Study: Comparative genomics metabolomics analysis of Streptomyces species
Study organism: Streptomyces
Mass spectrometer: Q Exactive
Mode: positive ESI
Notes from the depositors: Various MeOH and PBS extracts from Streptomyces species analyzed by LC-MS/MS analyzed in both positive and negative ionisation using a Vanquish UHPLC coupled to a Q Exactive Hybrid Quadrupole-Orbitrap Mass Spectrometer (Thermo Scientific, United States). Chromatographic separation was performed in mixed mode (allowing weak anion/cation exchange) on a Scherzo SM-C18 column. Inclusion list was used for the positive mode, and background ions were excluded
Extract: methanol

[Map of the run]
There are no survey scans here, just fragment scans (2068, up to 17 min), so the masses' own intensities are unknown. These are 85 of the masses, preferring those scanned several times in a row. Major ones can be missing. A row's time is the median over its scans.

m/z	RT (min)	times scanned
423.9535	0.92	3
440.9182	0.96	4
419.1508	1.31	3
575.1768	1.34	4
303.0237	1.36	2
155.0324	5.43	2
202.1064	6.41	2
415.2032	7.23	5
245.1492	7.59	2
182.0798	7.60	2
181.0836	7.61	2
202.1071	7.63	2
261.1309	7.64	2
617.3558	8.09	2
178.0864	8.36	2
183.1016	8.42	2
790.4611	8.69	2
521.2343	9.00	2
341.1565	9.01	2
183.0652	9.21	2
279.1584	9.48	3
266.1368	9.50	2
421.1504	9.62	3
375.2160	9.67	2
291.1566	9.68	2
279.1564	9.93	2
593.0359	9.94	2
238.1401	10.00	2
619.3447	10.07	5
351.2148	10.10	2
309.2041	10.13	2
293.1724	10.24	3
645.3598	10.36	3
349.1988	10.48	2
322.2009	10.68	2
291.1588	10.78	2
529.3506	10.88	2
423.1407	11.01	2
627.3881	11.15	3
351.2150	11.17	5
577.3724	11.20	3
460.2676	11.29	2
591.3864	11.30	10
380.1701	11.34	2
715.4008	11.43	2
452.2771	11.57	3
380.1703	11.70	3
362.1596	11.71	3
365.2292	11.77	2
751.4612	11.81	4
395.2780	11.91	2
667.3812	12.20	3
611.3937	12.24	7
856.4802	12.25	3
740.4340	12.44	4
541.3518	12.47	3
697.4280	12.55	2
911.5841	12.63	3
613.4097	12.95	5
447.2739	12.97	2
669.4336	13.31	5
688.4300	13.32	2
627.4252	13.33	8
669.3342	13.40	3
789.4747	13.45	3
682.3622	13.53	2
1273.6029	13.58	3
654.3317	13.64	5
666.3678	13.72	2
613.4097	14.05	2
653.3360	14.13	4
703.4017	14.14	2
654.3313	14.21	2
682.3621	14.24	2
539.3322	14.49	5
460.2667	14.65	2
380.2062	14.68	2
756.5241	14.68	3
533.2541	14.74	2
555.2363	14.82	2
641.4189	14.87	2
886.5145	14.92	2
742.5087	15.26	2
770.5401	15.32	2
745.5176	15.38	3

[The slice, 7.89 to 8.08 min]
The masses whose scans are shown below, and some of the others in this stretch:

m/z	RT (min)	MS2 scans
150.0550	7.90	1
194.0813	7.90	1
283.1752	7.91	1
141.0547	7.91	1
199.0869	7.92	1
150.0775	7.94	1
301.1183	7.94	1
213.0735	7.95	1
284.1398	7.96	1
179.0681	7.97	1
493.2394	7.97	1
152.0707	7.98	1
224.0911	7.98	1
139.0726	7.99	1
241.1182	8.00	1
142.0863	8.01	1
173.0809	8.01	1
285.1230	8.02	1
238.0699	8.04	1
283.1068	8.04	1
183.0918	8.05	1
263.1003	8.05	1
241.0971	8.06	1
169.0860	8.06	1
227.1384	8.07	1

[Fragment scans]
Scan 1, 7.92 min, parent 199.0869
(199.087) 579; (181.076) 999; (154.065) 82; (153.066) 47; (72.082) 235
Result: Likely formula C12H10N2O ([M+H]+, ion C12H11N2O+).
Assigned peaks: 199.087: precursor; 181.076: C12H9N2+; 154.065: C11H8N+
Ranked candidates for C12H10N2O [M+H]+: OCc1nccc2c1[nH]c1ccccc12 (6%); 9H-pyrido[3,4-b]indol-3-ylmethanol, OCc1cc2c(cn1)[nH]c1ccccc12 (4%); not listed (90%)

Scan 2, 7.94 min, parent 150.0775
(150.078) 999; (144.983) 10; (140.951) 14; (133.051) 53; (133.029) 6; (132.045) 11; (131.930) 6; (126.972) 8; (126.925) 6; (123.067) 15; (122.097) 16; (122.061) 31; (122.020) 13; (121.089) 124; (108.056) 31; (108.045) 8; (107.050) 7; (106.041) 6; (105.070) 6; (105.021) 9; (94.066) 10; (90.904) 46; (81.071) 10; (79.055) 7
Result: Likely formula C6H7N5 ([M+H]+, ion C6H8N5+).

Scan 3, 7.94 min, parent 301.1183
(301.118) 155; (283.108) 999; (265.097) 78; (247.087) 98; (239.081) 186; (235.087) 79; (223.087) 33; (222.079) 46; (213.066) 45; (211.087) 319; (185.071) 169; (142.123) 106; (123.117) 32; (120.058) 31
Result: Tentatively 3,4,5-trihydroxy-1-(9H-pyrido[3,4-b]indol-1-yl)pentan-1-one, O=C(CC(O)C(O)CO)c1nccc2c1[nH]c1ccccc12 (C16H16N2O4, [M+H]+).
Assigned peaks: 301.118: precursor; 283.108: C16H15N2O3+; 265.097: C16H13N2O2+; 247.087: C16H11N2O+; 239.081: C14H11N2O2+; 235.087: C15H11N2O+; 213.066: C12H9N2O2+; 211.087: C13H11N2O+; 185.071: C11H9N2O+
Ranked candidates for C16H16N2O4 [M+H]+: 3,4,5-trihydroxy-1-(9H-pyrido[3,4-b]indol-1-yl)pentan-1-one, O=C(CC(O)C(O)CO)c1nccc2c1[nH]c1ccccc12 (63%); 3,4,5-trihydroxy-2-(9H-pyrido[3,4-b]indol-1-yl)pentanal, O=CC(c1nccc2c1[nH]c1ccccc12)C(O)C(O)CO (3%); not listed (34%)

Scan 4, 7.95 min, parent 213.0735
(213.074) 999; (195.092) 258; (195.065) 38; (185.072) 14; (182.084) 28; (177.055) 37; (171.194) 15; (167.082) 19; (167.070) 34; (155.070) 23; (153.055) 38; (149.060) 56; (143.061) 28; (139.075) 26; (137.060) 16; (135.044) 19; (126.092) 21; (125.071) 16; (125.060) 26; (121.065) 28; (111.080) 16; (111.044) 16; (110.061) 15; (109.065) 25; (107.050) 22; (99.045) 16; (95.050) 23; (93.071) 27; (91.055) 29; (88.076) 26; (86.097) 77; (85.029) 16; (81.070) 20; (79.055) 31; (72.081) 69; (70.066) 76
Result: Small ions: 167.082 C8H11N2O2+, 143.061 C9H7N2+, 111.080 C7H11O+, 110.061 C6H8NO+, 99.045 C5H7O2+, 85.029 C4H5O2+, 81.070 C6H9+.

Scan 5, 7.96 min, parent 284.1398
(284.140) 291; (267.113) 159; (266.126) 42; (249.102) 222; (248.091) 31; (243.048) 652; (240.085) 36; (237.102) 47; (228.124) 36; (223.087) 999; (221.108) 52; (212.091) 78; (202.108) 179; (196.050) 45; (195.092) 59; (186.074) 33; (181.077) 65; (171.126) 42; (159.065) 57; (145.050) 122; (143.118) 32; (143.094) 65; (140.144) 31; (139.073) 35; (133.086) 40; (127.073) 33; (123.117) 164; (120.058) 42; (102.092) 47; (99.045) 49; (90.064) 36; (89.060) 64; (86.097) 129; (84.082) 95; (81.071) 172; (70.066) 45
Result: Best ion formula, uncertain: C16H18N3O2+.
Assigned peaks: 284.140: precursor; 267.113: C16H15N2O2+; 249.102: C16H13N2O+; 223.087: C14H11N2O+; 221.108: C15H13N2+; 195.092: C13H11N2+; 181.077: C12H9N2+; 102.092: C5H12NO+; 99.045: C5H7O2+; 86.097: C5H12N+; 84.082: C5H10N+; 81.071: C6H9+; 70.066: C4H8N+

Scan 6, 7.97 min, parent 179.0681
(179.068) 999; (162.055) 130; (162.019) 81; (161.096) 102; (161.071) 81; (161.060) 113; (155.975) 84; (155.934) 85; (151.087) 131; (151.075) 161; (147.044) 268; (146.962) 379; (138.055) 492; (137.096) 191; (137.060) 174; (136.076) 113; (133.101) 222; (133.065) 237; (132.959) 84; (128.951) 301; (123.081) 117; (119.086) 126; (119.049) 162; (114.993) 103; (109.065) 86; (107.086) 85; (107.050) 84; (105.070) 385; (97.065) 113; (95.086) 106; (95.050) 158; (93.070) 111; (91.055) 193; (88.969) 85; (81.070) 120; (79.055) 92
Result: Best ion formula, uncertain: C8H12NaO3+. The call may need more than this one scan.

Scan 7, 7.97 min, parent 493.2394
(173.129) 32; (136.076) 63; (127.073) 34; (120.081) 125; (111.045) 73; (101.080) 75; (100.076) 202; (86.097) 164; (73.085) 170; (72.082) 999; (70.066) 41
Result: Small ions: 136.076 C8H10NO+, 120.081 C8H10N+, 111.045 C6H7O2+, 100.076 C5H10NO+.

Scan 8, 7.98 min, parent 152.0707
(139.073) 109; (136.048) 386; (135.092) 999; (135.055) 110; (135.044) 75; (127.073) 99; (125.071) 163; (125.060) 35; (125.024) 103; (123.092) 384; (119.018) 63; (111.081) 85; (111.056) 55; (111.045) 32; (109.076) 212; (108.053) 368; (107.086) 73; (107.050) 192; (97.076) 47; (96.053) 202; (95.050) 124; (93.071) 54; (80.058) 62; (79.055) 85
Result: Ion formula C8H10NO2+; adduct and structure open. Some main peaks are unassigned, so the spectrum may be mixed.

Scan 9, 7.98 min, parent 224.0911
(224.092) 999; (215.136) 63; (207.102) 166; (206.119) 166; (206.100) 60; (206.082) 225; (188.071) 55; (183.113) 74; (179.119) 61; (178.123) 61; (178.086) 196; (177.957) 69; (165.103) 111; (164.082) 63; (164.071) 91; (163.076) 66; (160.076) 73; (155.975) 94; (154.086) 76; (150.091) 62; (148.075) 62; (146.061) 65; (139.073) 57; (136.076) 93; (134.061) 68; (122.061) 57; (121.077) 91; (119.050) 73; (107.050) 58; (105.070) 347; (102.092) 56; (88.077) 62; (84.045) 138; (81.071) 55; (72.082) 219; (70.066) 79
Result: Best ion formula, uncertain: C11H14NO4+.
Assigned peaks: 224.092: precursor; 206.082: C11H12NO3+; 188.071: C11H10NO2+; 178.086: C10H12NO2+; 164.071: C9H10NO2+; 163.076: C10H11O2+; 160.076: C10H10NO+; 154.086: C8H12NO2+; 150.091: C9H12NO+; 148.075: C9H10NO+; 146.061: C9H8NO+; 136.076: C8H10NO+; 134.061: C8H8NO+; 122.061: C7H8NO+; 119.050: C8H7O+; 107.050: C7H7O+; 105.070: C8H9+; 88.077: C4H10NO+; 84.045: C4H6NO+; 81.071: C6H9+; 72.082: C4H10N+; 70.066: C4H8N+

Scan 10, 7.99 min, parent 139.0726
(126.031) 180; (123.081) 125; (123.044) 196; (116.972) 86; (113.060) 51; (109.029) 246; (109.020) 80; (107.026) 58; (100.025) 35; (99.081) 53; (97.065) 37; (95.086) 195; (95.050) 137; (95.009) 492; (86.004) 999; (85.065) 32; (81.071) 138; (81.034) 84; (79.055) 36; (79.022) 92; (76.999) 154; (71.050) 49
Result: Small ions: 99.081 C6H11O+, 95.050 C6H7O+.

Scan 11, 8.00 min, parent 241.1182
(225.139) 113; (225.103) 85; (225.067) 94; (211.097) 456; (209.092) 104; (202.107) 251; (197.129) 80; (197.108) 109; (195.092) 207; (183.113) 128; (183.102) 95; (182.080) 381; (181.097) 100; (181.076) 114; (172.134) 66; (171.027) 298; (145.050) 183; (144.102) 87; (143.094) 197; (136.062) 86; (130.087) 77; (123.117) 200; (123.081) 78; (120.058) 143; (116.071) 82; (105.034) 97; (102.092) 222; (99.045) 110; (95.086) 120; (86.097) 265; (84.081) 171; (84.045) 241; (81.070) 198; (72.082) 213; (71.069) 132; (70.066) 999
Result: Best ion formula, uncertain: C11H17N2O4+.
Assigned peaks: 209.092: C10H13N2O3+; 202.107: C9H16NO4+; 197.129: C10H17N2O2+; 183.113: C9H15N2O2+; 183.102: C10H15O3+; 181.097: C9H13N2O2+; 145.050: C6H9O4+; 144.102: C7H14NO2+; 130.087: C6H12NO2+; 123.117: C9H15+; 123.081: C8H11O+; 120.058: C8H8O+•; 116.071: C5H10NO2+; 105.034: C7H5O+; 102.092: C5H12NO+; 99.045: C5H7O2+; 95.086: C7H11+; 86.097: C5H12N+; 84.081: C5H10N+; 84.045: C4H6NO+; 81.070: C6H9+; 72.082: C4H10N+; 70.066: C4H8N+

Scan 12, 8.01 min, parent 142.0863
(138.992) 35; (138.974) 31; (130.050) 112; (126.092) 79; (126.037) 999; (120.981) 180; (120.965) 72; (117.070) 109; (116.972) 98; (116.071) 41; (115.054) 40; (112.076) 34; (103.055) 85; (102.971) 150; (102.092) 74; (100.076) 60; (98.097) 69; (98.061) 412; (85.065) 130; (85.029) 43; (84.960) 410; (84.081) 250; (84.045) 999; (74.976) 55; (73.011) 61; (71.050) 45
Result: Ion formula C7H12NO2+; adduct and structure open. Some main peaks are unassigned, so the spectrum may be mixed.

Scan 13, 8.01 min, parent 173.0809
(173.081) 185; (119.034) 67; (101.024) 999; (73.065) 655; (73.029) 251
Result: Ion formula C8H13O4+; adduct and structure open.
Assigned peaks: 173.081: precursor; 119.034: C4H7O4+; 101.024: C4H5O3+; 73.065: C4H9O+; 73.029: C3H5O2+

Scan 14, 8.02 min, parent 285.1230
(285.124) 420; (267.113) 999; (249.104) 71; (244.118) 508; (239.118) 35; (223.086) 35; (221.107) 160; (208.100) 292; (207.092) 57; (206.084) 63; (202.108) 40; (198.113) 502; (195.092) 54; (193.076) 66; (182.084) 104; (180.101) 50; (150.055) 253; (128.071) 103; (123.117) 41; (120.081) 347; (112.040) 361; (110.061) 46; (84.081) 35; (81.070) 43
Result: Likely formula C16H16N2O3 ([M+H]+, ion C16H17N2O3+).
Assigned peaks: 285.124: precursor; 267.113: C16H15N2O2+; 221.107: C15H13N2+; 208.100: C14H12N2+•; 207.092: C14H11N2+; 195.092: C13H11N2+; 193.076: C13H9N2+; 182.084: C12H10N2+•; 180.101: C10H14NO2+; 150.055: C8H8NO2+; 128.071: C6H10NO2+; 120.081: C8H10N+; 112.040: C5H6NO2+; 110.061: C6H8NO+; 81.070: C6H9+

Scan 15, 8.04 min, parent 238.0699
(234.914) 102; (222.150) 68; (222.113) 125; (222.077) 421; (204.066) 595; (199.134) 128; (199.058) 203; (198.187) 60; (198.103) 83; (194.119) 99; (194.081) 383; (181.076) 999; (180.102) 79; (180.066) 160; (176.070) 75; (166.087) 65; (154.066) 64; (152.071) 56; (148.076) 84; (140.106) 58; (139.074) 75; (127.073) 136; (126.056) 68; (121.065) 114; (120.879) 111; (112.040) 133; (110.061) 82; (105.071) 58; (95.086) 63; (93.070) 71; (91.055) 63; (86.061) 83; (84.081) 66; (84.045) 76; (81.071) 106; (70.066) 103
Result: Precursor loses CO2 to 194.081. Small ions: 154.066 C11H8N+, 152.071 C8H10NO2+, 126.056 C6H8NO2+, 121.065 C8H9O+, 112.040 C5H6NO2+, 110.061 C6H8NO+, 105.071 C8H9+, 95.086 C7H11+, 93.070 C7H9+, 91.055 C7H7+, 84.081 C5H10N+.

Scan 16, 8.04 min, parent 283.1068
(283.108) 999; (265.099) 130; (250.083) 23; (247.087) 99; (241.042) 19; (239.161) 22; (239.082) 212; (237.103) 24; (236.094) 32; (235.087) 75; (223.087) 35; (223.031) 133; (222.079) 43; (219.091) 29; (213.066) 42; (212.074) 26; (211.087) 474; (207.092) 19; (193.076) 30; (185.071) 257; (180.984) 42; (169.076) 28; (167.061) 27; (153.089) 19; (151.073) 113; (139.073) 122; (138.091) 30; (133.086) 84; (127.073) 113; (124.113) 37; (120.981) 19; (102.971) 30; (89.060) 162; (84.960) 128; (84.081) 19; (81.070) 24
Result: Best ion formula, uncertain: C16H15N2O3+. A better scan would help confirm this.
Assigned peaks: 283.108: precursor; 265.099: C16H13N2O2+; 247.087: C16H11N2O+; 239.082: C14H11N2O2+; 237.103: C15H13N2O+; 235.087: C15H11N2O+; 223.087: C14H11N2O+; 213.066: C12H9N2O2+; 211.087: C13H11N2O+; 207.092: C14H11N2+; 193.076: C13H9N2+; 185.071: C11H9N2O+; 169.076: C11H9N2+; 167.061: C11H7N2+; 81.070: C6H9+

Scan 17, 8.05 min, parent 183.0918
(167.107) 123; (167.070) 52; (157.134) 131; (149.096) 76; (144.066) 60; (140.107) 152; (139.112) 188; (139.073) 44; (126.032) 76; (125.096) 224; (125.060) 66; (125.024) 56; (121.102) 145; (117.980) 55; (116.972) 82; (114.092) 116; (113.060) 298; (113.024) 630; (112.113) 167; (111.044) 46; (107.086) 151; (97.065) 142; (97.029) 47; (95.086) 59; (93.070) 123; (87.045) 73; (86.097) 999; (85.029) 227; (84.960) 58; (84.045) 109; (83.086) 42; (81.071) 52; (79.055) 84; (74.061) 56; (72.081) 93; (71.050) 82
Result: Small ions: 93.070 C7H9+, 86.097 C5H12N+, 81.071 C6H9+, 79.055 C6H7+, 74.061 C3H8NO+. Often a marker: 86.097 (leucine or isoleucine immonium); isomers are possible.

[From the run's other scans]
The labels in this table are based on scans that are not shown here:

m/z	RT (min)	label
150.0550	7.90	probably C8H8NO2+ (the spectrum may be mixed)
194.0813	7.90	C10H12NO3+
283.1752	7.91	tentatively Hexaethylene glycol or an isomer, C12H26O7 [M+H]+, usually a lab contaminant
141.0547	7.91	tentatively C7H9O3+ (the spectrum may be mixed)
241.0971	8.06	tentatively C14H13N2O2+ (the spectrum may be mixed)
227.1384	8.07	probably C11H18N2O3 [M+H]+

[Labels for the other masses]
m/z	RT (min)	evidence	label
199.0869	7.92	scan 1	probably C12H10N2O [M+H]+
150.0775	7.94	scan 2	probably C6H7N5 [M+H]+
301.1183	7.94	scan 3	tentatively 3,4,5-trihydroxy-1-(9H-pyrido[3,4-b]indol-1-yl)pentan-1-one, C16H16N2O4 [M+H]+
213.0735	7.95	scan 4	unknown
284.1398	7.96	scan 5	tentatively C16H18N3O2+
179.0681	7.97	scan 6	tentatively C8H12NaO3+
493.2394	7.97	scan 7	unknown
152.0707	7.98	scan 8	probably C8H10NO2+ (the spectrum may be mixed)
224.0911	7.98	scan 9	tentatively C11H14NO4+
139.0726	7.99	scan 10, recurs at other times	unknown (perhaps background, or a peak's tail)
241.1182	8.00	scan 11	tentatively C11H17N2O4+
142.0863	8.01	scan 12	probably C7H12NO2+ (the spectrum may be mixed)
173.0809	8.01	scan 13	C8H13O4+
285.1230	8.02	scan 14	probably C16H16N2O3 [M+H]+
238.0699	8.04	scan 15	unknown
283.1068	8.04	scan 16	tentatively C16H15N2O3+
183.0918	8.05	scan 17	unknown
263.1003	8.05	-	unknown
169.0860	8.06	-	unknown